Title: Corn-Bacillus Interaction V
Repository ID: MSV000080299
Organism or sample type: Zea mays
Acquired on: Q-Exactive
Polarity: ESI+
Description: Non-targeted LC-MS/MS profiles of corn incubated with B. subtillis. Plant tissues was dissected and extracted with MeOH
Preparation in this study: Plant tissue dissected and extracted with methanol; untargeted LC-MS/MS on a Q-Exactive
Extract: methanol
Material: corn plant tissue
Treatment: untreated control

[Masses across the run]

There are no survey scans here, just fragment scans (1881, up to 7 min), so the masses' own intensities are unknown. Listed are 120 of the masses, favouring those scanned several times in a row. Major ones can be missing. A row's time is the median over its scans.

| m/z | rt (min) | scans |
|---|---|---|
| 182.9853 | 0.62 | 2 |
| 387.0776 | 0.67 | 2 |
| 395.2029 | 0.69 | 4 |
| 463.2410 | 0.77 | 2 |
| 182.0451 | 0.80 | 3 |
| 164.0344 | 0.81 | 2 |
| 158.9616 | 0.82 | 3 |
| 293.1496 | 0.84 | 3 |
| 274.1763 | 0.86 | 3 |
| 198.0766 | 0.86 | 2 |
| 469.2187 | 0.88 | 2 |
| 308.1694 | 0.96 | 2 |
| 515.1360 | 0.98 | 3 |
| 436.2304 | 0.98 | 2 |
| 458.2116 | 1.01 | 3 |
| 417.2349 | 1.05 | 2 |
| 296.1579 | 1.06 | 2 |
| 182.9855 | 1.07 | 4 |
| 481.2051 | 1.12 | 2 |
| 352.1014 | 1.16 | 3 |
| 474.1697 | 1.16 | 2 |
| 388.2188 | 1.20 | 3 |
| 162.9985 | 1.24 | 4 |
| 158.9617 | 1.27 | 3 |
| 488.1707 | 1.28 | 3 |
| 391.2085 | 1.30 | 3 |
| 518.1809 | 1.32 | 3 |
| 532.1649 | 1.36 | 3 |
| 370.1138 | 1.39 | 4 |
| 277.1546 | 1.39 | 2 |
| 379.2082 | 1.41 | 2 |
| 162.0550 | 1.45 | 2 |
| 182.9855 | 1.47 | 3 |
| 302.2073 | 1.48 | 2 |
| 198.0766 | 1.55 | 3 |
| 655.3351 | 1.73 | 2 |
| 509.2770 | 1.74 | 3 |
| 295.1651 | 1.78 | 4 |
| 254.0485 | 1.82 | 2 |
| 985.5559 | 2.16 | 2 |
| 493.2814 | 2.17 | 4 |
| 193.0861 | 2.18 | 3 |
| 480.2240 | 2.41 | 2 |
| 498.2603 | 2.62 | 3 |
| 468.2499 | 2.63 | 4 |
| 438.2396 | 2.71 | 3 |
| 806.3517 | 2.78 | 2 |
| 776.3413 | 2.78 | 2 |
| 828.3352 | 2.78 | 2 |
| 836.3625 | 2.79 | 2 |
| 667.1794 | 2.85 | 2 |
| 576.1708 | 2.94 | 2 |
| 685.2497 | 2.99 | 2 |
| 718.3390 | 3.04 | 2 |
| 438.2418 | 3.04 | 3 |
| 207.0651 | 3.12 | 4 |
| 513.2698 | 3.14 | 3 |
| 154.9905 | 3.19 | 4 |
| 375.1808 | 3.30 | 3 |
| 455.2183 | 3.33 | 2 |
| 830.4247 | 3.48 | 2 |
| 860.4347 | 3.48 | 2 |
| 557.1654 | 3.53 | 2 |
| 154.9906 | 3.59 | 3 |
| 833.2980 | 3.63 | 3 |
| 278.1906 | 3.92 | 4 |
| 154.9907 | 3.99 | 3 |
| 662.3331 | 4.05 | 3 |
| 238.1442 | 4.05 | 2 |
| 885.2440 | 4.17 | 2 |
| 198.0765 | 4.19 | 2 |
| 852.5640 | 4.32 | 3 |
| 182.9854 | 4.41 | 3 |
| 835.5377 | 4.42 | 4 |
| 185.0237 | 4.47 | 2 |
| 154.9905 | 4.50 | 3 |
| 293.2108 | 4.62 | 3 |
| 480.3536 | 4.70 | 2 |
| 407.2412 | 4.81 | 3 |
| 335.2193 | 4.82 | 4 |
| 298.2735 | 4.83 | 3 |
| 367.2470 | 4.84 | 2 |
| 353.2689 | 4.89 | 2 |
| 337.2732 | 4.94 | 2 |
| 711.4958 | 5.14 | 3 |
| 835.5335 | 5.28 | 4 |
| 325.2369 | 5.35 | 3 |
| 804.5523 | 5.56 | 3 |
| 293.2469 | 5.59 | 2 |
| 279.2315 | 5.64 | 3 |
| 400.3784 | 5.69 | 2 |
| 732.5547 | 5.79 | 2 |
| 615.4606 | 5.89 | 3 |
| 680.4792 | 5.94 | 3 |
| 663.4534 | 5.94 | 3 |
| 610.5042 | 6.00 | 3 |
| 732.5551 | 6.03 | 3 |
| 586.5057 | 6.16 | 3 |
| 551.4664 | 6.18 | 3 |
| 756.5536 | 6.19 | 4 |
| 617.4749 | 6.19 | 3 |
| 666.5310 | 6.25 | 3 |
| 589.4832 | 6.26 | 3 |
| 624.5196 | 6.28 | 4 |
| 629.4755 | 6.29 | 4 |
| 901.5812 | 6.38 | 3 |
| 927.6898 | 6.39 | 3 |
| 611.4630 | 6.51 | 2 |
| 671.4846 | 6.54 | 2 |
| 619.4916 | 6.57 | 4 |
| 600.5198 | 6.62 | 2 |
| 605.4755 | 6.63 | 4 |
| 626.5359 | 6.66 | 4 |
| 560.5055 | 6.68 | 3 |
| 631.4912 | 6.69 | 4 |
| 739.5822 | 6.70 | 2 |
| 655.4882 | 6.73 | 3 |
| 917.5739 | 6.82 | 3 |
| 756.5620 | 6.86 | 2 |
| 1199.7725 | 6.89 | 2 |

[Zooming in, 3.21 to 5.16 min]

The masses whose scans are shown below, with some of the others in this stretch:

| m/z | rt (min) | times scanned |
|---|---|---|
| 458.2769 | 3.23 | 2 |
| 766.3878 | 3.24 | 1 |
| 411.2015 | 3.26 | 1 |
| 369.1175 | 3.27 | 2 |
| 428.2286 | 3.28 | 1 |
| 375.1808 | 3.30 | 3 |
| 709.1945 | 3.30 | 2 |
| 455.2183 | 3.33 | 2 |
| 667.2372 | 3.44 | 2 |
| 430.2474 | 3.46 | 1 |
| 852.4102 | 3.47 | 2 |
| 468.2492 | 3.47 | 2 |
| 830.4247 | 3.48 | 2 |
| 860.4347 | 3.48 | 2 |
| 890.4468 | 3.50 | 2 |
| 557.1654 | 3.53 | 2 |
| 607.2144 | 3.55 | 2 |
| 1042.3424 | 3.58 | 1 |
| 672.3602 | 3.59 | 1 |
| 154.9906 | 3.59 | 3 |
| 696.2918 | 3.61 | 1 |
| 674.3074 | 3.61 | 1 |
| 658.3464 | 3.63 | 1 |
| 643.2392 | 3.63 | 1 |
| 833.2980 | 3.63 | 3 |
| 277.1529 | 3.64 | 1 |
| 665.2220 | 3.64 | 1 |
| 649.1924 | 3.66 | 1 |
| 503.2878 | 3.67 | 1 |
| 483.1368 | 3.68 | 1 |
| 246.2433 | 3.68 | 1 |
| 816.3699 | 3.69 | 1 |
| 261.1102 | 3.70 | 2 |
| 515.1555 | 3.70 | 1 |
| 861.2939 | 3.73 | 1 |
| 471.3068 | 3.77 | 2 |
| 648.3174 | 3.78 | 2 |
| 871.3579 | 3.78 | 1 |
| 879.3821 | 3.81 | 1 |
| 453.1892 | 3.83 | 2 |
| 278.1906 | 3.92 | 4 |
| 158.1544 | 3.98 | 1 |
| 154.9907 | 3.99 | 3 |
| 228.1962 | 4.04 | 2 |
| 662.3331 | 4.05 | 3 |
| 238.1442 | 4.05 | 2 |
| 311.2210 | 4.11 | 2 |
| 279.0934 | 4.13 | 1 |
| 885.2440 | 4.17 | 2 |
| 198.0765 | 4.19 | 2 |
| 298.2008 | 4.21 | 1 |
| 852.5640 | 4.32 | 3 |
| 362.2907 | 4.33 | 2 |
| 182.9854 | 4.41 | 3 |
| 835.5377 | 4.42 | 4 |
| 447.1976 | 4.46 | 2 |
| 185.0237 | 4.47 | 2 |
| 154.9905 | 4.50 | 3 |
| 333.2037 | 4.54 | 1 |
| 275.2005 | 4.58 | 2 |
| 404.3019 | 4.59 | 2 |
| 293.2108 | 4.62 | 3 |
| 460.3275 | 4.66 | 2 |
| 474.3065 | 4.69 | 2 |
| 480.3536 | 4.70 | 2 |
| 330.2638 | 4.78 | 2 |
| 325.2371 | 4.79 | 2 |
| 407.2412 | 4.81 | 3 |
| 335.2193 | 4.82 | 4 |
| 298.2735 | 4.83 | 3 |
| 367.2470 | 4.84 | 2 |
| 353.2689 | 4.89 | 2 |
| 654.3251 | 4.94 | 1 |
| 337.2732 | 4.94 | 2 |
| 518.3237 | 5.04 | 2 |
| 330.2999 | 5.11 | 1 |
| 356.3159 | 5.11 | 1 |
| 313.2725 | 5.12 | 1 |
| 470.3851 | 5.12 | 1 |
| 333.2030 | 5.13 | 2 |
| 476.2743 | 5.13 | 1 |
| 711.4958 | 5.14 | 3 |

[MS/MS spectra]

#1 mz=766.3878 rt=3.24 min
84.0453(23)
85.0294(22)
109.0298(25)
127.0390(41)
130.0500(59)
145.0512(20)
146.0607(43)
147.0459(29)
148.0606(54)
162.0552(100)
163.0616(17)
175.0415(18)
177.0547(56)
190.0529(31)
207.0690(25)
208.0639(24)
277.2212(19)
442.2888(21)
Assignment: Low-mass fragments fit 130.0500 C5H8NO3+, 85.0294 C4H5O2+, 84.0453 C4H6NO+.

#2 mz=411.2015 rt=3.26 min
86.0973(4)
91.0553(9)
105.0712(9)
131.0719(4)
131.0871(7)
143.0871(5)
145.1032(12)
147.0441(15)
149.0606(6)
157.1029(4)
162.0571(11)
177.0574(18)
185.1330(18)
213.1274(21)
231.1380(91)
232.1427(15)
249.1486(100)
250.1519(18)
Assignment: C21H31O8+; most likely C21H30O8 as [M+H]+. No structure assigned. Confidence 0.93.
Peaks:
- 91.0553: C7H7+
- 147.0441: C9H7O2+
- 149.0606: C9H9O2+
- 185.1330: C14H17+
- 213.1274: C15H17O+
- 231.1380: C15H19O2+
- 249.1486: C15H21O3+

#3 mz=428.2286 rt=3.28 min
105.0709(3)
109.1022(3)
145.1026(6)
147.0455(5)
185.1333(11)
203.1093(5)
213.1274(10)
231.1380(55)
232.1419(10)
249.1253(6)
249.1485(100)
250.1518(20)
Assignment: Comes out with scan 2, and together they fit one molecule, C21H30O8, as [M+H]+ there and [M+NH4]+ here. That would make the ion C21H34NO8+.
Peaks:
- 185.1333: C14H17+
- 213.1274: C15H17O+
- 231.1380: C15H19O2+
- 249.1485: C15H21O3+

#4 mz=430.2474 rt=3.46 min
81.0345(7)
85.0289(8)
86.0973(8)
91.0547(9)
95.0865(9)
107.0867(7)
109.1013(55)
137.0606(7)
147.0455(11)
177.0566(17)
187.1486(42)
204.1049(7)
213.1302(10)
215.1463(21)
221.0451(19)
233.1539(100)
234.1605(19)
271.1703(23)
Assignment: Low-mass fragments fit 137.0606 C8H9O2+, 109.1013 C8H13+, 95.0865 C7H11+, 91.0547 C7H7+, 86.0973 C5H12N+, 85.0289 C4H5O2+, 81.0345 C5H5O+.

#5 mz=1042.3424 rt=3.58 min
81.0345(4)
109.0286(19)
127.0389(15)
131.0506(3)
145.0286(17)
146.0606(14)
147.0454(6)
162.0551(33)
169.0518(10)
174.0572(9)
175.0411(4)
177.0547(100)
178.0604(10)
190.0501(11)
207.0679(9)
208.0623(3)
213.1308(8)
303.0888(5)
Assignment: Best ion formula, uncertain: C46H60NO26+. Confidence 0.61.
Peaks:
- 109.0286: C6H5O2+
- 127.0389: C6H7O3+
- 145.0286: C9H5O2+
- 162.0551: C9H8NO2+
- 169.0518: C11H7NO+•
- 177.0547: C10H9O3+
- 190.0501: C10H8NO3+

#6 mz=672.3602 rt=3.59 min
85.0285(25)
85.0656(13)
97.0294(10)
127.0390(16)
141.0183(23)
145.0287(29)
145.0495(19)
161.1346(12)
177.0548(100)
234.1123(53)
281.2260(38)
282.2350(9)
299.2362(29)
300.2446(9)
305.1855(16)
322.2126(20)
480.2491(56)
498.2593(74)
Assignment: Best ion formula, uncertain: C33H54NO13+. This scan alone may not settle the call. Confidence 0.87.
Peaks:
- 85.0285: C4H5O2+
- 85.0656: C5H9O+
- 97.0294: C5H5O2+
- 127.0390: C6H7O3+
- 141.0183: C6H5O4+
- 145.0287: C9H5O2+
- 145.0495: C6H9O4+
- 177.0548: C10H9O3+
- 234.1123: C13H16NO3+
- 281.2260: C21H29+
- 299.2362: C21H31O+
- 322.2126: C19H30O4+•

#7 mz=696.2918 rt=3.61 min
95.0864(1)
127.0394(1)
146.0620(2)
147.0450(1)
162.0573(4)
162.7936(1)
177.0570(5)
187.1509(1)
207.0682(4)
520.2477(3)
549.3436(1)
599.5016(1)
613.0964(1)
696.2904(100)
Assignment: [M+Na]+ of C37H43N3O9; best candidate, uncertain: N(1),N(5),N(10)-triferuloyl spermidine, COc1cc(C=CC(=O)NCCCCN(CCCNC(=O)C=Cc2ccc(O)c(OC)c2)C(=O)C=Cc2ccc(O)c(OC)c2)ccc1O. This scan alone may not settle the call. Confidence 0.50.
Peaks:
- 95.0864: C7H11+
- 127.0394: C6H7O3+
- 147.0450: C9H7O2+
- 177.0570: C13H7N+•
- 207.0682: C14H9NO+•
- 696.2904: C37H43N3NaO9+ (precursor)
Structure candidates for C37H43N3O9 [M+Na]+, most likely first:
- N(1),N(5),N(10)-triferuloyl spermidine, COc1cc(C=CC(=O)NCCCCN(CCCNC(=O)C=Cc2ccc(O)c(OC)c2)C(=O)C=Cc2ccc(O)c(OC)c2)ccc1O (50%)
- something else (50%)

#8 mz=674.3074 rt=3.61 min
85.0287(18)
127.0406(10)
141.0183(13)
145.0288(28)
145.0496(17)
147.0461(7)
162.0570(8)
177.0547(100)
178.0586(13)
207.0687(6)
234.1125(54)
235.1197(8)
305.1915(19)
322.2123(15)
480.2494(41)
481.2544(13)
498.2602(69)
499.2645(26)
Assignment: Comes out with scan 7, and the two masses fit one molecule, C37H43N3O9, as [M+Na]+ there and [M+H]+ here. [M+H]+ of C37H43N3O9; best candidate, uncertain: N(1),N(5),N(10)-triferuloyl spermidine, COc1cc(C=CC(=O)NCCCCN(CCCNC(=O)C=Cc2ccc(O)c(OC)c2)C(=O)C=Cc2ccc(O)c(OC)c2)ccc1O. Confidence 0.52. Class: Cinnamic acids and derivatives.
Peaks:
- 85.0287: C4H5O2+
- 141.0183: C6H5O4+
- 145.0288: C9H5O2+
- 145.0496: C6H9O4+
- 177.0547: C10H9O3+
- 234.1125: C13H16NO3+
- 305.1915: C22H25O+
- 322.2123: C17H28N3O3+
- 480.2494: C27H34N3O5+
- 498.2602: C27H36N3O6+
Structure candidates for C37H43N3O9 [M+H]+, most likely first:
- N(1),N(5),N(10)-triferuloyl spermidine, COc1cc(C=CC(=O)NCCCCN(CCCNC(=O)C=Cc2ccc(O)c(OC)c2)C(=O)C=Cc2ccc(O)c(OC)c2)ccc1O (52%)
- COc1cc(C=CC(=O)C(CCCNCCCN)N(C(=O)C=Cc2ccc(O)c(OC)c2)C(=O)C=Cc2ccc(O)c(OC)c2)ccc1O (4%)
- something else (44%)

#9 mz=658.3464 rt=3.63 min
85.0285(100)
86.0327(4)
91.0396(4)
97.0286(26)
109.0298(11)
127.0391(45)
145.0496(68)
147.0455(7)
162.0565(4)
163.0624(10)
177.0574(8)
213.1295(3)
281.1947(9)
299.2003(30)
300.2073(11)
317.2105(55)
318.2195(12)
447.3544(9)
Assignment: C32H52NO13+; most likely C32H48O13 as [M+NH4]+. No structure assigned. Confidence 0.79.
Peaks:
- 85.0285: C4H5O2+
- 91.0396: C3H7O3+
- 97.0286: C5H5O2+
- 127.0391: C6H7O3+
- 145.0496: C6H9O4+
- 281.1947: C13H29O6+
- 299.2003: C20H27O2+
- 300.2073: C20H28O2+•
- 317.2105: C20H29O3+
- 318.2195: C20H30O3+•

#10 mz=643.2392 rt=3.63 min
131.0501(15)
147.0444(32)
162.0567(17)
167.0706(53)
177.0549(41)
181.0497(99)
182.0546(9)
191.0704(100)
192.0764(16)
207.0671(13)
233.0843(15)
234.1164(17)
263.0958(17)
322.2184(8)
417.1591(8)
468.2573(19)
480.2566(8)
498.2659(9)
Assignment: C33H39O13+; most likely C33H38O13 as [M+H]+. No structure assigned. Confidence 0.88.
Peaks:
- 131.0501: C9H7O+
- 147.0444: C9H7O2+
- 167.0706: C9H11O3+
- 177.0549: C10H9O3+
- 181.0497: C9H9O4+
- 191.0704: C11H11O3+
- 417.1591: C15H29O13+

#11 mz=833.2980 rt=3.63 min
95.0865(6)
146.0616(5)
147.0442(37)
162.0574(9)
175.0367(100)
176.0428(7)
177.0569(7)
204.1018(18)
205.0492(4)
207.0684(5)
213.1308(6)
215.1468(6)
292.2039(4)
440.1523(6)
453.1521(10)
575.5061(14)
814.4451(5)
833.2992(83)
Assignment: C42H50NaO16+; most likely C42H50O16 as [M+Na]+. No structure assigned. This scan alone may not settle the call. Confidence 0.77.
Peaks:
- 95.0865: C7H11+
- 147.0442: C9H7O2+
- 175.0367: C8H8NaO3+
- 205.0492: C11H9O4+
- 833.2992: C42H50NaO16+ (precursor)
Structure candidates for C42H50O16 [M+Na]+, most likely first:
- COc1cc(C(O)C(CO)Oc2c(OC)cc(C3OCC4C(c5cc(OC)c(OC(CO)C(O)c6ccc(O)c(OC)c6)c(OC)c5)OCC34)cc2OC)ccc1O (16%)
- COc1cc(C(O)C(CO)Oc2ccc(C(O)C(CO)Oc3c(OC)cc(C4OCC5C(c6cc(OC)c(O)c(OC)c6)OCC45)cc3OC)cc2OC)ccc1O (4%)
- COc1cc(C(O)C(CO)Oc2c(OC)cc(C(O)C(CO)Oc3c(OC)cc(C4Oc5c(OC)cc(C=CCO)cc5C4CO)cc3OC)cc2OC)ccc1O (3%)
- COc1cc(C(O)C(CO)Oc2c(OC)cc(C3OCC4C(c5cc(OC)c(OC(CO)C(O)c6cccc(O)c6OC)c(OC)c5)OCC34)cc2OC)ccc1O (3%)
- something else (74%)

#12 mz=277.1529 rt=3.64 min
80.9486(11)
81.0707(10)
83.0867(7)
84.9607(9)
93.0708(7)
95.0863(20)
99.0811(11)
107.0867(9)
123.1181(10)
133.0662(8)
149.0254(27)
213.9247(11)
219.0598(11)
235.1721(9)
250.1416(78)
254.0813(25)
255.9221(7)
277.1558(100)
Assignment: Mass differences fit HCN to 250.1416. Low-mass fragments fit 99.0811 C6H11O+, 95.0863 C7H11+, 93.0708 C7H9+, 81.0707 C6H9+.

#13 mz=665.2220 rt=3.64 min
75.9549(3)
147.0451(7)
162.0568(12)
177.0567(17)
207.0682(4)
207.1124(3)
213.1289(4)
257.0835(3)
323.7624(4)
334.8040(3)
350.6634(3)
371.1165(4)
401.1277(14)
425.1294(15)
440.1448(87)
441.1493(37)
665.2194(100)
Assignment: Comes out with scan 10, and the two masses fit one molecule, C33H38O13, as [M+H]+ there and [M+Na]+ here. So this ion is probably C33H38NaO13+.
Peaks:
- 147.0451: C9H7O2+
- 665.2194: C33H38NaO13+ (precursor)
Structure candidates for C33H38O13 [M+Na]+, most likely first:
- HDPP-syringaresinol, COc1cc(C(=O)C(CO)Oc2c(OC)cc(C3OCC4C(c5cc(OC)c(O)c(OC)c5)OCC34)cc2OC)cc(OC)c1O (in silico) (20%)
- something else (80%)

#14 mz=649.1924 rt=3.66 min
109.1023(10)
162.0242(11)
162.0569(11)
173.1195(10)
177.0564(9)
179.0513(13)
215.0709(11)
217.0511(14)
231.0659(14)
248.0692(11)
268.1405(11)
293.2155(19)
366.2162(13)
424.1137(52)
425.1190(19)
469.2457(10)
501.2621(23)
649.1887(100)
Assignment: C32H34NaO13+; most likely C32H34O13 as [M+Na]+. No structure assigned.

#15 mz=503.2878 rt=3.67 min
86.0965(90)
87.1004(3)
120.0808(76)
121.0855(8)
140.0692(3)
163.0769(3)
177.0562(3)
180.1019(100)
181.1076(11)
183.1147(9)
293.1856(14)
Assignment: Best ion formula, uncertain: C26H39N4O6+. The call may need more than this one scan. Confidence 0.54.
Peaks:
- 86.0965: C5H12N+
- 120.0808: C8H10N+
- 180.1019: C10H14NO2+
- 293.1856: C16H25N2O3+

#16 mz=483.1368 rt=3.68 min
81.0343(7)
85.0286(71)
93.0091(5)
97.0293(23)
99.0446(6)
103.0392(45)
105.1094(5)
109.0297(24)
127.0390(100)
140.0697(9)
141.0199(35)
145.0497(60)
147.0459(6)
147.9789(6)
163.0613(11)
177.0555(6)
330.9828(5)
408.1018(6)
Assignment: Best ion formula, uncertain: C18H27O15+. Confidence 0.75.
Peaks:
- 81.0343: C5H5O+
- 85.0286: C4H5O2+
- 97.0293: C5H5O2+
- 99.0446: C5H7O2+
- 103.0392: C4H7O3+
- 127.0390: C6H7O3+
- 145.0497: C6H9O4+
- 177.0555: C10H9O3+

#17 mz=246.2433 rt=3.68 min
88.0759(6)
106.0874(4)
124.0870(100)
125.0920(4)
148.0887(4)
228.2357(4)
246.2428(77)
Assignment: Ion formula C14H32NO2+; adduct and structure open.

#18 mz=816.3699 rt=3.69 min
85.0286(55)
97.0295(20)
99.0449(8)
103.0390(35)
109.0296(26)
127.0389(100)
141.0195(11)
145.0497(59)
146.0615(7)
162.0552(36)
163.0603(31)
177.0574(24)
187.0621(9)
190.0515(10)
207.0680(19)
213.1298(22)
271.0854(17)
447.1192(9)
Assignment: Low-mass fragments fit 103.0390 C4H7O3+, 99.0449 C5H7O2+, 97.0295 C5H5O2+, 85.0286 C4H5O2+.

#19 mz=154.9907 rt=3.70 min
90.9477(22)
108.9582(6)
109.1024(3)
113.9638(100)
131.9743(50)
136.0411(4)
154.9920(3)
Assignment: Likely inorganic or metal-containing ion. Confidence 0.80.

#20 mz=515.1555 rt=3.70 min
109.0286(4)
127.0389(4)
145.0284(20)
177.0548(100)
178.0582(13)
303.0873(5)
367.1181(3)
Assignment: C26H27O11+; most likely C26H26O11 as [M+H]+. No structure assigned. Confidence 0.71. Class: Cinnamic acids and derivatives.
Peaks:
- 145.0284: C9H5O2+
- 177.0548: C10H9O3+
- 303.0873: C16H15O6+
Structure candidates for C26H28O12 [M+H-H2O]+, most likely first:
- COc1cc(C=CC(=O)OC2C(O)C(O)C(O)C(OC(=O)C=Cc3ccc(O)c(OC)c3)C2O)ccc1O (9%)
- COc1cc(C=CC(=O)OC2C(O)C(O)C(OC(=O)C=Cc3ccc(O)c(OC)c3)C(O)C2O)ccc1O (6%)
- something else (85%)

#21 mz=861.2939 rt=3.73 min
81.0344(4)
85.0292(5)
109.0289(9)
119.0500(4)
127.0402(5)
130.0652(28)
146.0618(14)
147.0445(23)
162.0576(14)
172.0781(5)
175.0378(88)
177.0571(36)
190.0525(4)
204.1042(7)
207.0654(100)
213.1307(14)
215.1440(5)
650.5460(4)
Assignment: Low-mass fragments fit 130.0652 C9H8N+, 109.0289 C6H5O2+.

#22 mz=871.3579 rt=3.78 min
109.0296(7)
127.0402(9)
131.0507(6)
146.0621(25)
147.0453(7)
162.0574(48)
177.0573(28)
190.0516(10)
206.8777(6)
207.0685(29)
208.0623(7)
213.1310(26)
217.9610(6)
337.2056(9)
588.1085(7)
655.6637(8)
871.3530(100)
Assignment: Best ion formula, uncertain: C47H52N4NaO11+. This ion alone may not settle the call. Confidence 0.62.
Peaks:
- 127.0402: C7H6NNa+•
- 177.0573: C13H7N+•
- 207.0685: C14H9NO+•
- 208.0623: C13H8N2O+•
- 213.1310: C7H18N4NaO2+
- 337.2056: C22H27NO2+•
- 871.3530: C47H52N4NaO11+ (precursor)

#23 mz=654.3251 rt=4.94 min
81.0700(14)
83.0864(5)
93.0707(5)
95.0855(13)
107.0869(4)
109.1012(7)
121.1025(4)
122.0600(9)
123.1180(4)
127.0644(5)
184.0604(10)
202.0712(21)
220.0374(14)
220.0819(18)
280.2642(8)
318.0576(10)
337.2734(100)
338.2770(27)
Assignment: Low-mass fragments fit 109.1012 C8H13+, 95.0855 C7H11+, 81.0700 C6H9+.

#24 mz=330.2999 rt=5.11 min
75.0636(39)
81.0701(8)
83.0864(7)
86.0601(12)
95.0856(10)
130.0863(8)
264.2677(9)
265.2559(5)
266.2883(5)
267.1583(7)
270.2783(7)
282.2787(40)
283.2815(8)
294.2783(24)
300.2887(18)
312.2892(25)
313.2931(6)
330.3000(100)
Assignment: Ion formula C19H40NO3+; adduct and structure open. Confidence 0.99.
Peaks:
- 81.0701: C6H9+
- 83.0864: C6H11+
- 86.0601: C4H8NO+
- 95.0856: C7H11+
- 130.0863: C6H12NO2+
- 264.2677: C18H34N+
- 270.2783: C17H36NO+ loss of C2H4O2
- 282.2787: C18H36NO+ loss of CH4O2
- 294.2783: C19H36NO+ loss of 2 H2O
- 300.2887: C18H38NO2+ loss of CH2O
- 312.2892: C19H38NO2+ loss of H2O
- 330.3000: C19H40NO3+ (precursor)

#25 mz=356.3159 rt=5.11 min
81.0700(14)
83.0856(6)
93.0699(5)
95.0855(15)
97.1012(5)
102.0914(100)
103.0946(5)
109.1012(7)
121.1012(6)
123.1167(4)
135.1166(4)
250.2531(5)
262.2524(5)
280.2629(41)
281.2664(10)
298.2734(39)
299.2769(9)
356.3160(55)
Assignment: Best ion formula, uncertain: C21H42NO3+. Confidence 0.88.
Peaks:
- 81.0700: C6H9+
- 83.0856: C6H11+
- 93.0699: C7H9+
- 95.0855: C7H11+
- 97.1012: C7H13+
- 102.0914: C5H12NO+
- 109.1012: C8H13+
- 121.1012: C9H13+
- 250.2531: C17H32N+
- 262.2524: C18H32N+
- 280.2629: C18H34NO+ loss of C3H8O2
- 298.2734: C18H36NO2+ loss of C3H6O
- 356.3160: C21H42NO3+ (precursor)

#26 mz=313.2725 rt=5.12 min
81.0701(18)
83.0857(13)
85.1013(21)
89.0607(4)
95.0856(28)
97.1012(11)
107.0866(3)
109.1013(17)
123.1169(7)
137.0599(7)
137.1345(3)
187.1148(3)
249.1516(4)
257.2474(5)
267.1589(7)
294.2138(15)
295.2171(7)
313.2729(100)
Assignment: Ion formula C19H37O3+; adduct and structure open. May be an in-source fragment. Confidence 1.00.
Peaks:
- 81.0701: C6H9+
- 83.0857: C6H11+
- 85.1013: C6H13+
- 95.0856: C7H11+
- 97.1012: C7H13+
- 107.0866: C8H11+
- 109.1013: C8H13+
- 123.1169: C9H15+
- 257.2474: C16H33O2+ loss of C3H4O
- 313.2729: C19H37O3+ (precursor)

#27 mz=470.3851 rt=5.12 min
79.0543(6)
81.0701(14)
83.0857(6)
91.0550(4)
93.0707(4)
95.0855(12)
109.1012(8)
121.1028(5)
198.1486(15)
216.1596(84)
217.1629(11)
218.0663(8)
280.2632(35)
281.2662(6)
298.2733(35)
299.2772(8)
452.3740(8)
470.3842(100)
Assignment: Best ion formula, uncertain: C27H52NO5+. Confidence 0.78.
Peaks:
- 79.0543: C6H7+
- 81.0701: C6H9+
- 83.0857: C6H11+
- 91.0550: C7H7+
- 93.0707: C7H9+
- 95.0855: C7H11+
- 109.1012: C8H13+
- 198.1486: C11H20NO2+
- 216.1596: C11H22NO3+
- 280.2632: C18H34NO+
- 298.2733: C18H36NO2+
- 452.3740: C27H50NO4+ loss of H2O
- 470.3842: C27H52NO5+ (precursor)

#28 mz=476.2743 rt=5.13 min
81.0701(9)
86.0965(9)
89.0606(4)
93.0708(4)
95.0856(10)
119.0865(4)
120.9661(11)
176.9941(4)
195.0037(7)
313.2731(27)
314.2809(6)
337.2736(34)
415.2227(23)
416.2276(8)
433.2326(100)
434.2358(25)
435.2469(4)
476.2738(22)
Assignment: [M+Na]+ of C21H44NO7P. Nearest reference: LPE 16:0; the fit is partial. The spectrum gives chain length, not branching or attachment site. (lysophosphatidylethanolamine).
Peaks:
- 81.0701: C6H9+
- 95.0856: C7H11+
- 195.0037: C3H9NaO6P+
- 313.2731: C19H37O3+
- 415.2227: C19H37NaO6P+ loss of C2H7NO
- 433.2326: C19H39NaO7P+ loss of C2H5N
- 476.2738: C21H44NNaO7P+ (precursor)

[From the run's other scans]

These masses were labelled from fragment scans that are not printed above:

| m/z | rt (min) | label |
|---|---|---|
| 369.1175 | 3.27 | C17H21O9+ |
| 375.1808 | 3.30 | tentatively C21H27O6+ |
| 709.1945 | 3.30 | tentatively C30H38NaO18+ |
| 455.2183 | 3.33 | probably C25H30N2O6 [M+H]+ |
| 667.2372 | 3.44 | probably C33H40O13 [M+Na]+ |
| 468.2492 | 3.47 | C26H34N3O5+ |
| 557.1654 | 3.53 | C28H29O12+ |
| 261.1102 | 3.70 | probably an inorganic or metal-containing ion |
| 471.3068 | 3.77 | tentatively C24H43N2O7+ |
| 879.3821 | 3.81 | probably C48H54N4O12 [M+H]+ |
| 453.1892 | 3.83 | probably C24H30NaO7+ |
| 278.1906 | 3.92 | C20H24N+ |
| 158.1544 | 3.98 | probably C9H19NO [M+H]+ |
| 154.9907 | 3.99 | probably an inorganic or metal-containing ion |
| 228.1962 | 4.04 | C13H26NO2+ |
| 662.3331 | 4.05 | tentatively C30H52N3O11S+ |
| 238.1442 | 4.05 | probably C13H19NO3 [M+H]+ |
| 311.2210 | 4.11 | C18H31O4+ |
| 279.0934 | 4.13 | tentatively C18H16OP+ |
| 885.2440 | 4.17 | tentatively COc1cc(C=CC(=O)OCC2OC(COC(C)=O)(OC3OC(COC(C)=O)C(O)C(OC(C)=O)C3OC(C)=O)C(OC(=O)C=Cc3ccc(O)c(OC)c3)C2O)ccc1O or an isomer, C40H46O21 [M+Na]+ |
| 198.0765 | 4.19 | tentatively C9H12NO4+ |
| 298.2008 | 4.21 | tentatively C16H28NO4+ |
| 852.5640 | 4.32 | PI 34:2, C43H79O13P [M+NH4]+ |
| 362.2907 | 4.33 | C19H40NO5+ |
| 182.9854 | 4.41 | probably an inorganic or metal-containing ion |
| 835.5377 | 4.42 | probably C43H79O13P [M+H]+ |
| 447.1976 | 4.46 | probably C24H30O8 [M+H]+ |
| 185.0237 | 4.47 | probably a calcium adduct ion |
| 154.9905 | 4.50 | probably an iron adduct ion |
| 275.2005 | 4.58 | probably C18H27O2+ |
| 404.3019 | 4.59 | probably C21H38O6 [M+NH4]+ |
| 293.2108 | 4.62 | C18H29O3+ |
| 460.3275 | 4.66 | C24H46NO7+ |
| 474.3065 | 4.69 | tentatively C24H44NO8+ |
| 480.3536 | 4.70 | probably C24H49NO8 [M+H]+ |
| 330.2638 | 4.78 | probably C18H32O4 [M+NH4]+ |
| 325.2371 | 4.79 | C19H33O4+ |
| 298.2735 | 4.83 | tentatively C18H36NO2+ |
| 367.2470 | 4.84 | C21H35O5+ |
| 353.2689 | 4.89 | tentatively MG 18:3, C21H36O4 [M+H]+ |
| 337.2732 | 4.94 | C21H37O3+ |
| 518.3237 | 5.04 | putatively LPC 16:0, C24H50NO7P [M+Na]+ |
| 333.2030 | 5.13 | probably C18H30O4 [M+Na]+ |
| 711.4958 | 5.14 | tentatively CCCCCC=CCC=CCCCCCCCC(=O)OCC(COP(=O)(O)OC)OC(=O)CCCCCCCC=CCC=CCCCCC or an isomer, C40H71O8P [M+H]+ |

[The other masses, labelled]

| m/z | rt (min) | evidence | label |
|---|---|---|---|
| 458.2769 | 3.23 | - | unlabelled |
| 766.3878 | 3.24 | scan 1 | unlabelled |
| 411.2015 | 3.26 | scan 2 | probably C21H30O8 [M+H]+ |
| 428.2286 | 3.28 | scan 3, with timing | probably [M+NH4]+ of the molecule that gives 411.2015 (C21H30O8) |
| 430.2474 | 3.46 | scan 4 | unlabelled |
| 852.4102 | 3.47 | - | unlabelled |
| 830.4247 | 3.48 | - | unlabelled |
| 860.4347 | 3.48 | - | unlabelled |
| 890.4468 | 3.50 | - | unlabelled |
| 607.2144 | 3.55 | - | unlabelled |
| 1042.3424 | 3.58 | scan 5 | tentatively C46H60NO26+ |
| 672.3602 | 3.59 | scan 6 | tentatively C33H54NO13+ |
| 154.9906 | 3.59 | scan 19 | probably an inorganic or metal-containing ion |
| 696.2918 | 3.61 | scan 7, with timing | probably [M+Na]+ of the molecule that gives 674.3074 (tentatively N(1),N(5),N(10)-triferuloyl spermidine) |
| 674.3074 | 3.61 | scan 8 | tentatively N(1),N(5),N(10)-triferuloyl spermidine, C37H43N3O9 [M+H]+ |
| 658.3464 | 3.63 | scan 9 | probably C32H48O13 [M+NH4]+ |
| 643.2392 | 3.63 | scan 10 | probably C33H38O13 [M+H]+ |
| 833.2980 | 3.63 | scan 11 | probably C42H50O16 [M+Na]+ |
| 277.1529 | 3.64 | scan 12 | unlabelled |
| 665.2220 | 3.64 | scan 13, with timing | probably [M+Na]+ of the molecule that gives 643.2392 (C33H38O13) |
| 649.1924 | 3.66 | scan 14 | probably C32H34O13 [M+Na]+ |
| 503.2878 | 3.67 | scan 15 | tentatively C26H39N4O6+ |
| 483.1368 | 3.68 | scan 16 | tentatively C18H27O15+ |
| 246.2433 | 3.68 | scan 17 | probably C14H32NO2+ |
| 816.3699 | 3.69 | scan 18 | unlabelled |
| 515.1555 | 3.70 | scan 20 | probably C26H26O11 [M+H]+ |
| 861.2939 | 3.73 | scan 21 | unlabelled |
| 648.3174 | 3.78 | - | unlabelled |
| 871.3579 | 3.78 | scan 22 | tentatively C47H52N4NaO11+ |
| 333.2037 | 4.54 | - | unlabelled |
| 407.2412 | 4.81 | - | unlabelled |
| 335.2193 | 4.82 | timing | probably [M+Na]+ of the molecule that gives 330.2638 (C18H32O4) |
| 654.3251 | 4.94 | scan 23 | unlabelled |
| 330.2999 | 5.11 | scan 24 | C19H40NO3+ |
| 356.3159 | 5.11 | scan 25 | tentatively C21H42NO3+ |
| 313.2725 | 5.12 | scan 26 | C19H37O3+ |
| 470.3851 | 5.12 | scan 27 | tentatively C27H52NO5+ |
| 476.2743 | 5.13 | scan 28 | tentatively LPE 16:0 or an isomer, C21H44NO7P [M+Na]+ |

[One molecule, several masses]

- At 3.26 min, 2 masses probably come from one molecule, C21H30O8: 411.2015 [M+H]+ and 428.2286 [M+NH4]+.
- At 3.61 min, 2 masses probably come from one molecule, tentatively N(1),N(5),N(10)-triferuloyl spermidine (C37H43N3O9): 674.3074 [M+H]+ and 696.2918 [M+Na]+.
- At 3.63 min, 2 masses probably come from one molecule, C33H38O13: 643.2392 [M+H]+ and 665.2220 [M+Na]+.
- At 4.78 min, 2 masses probably come from one molecule, C18H32O4: 330.2638 [M+NH4]+ and 335.2193 [M+Na]+.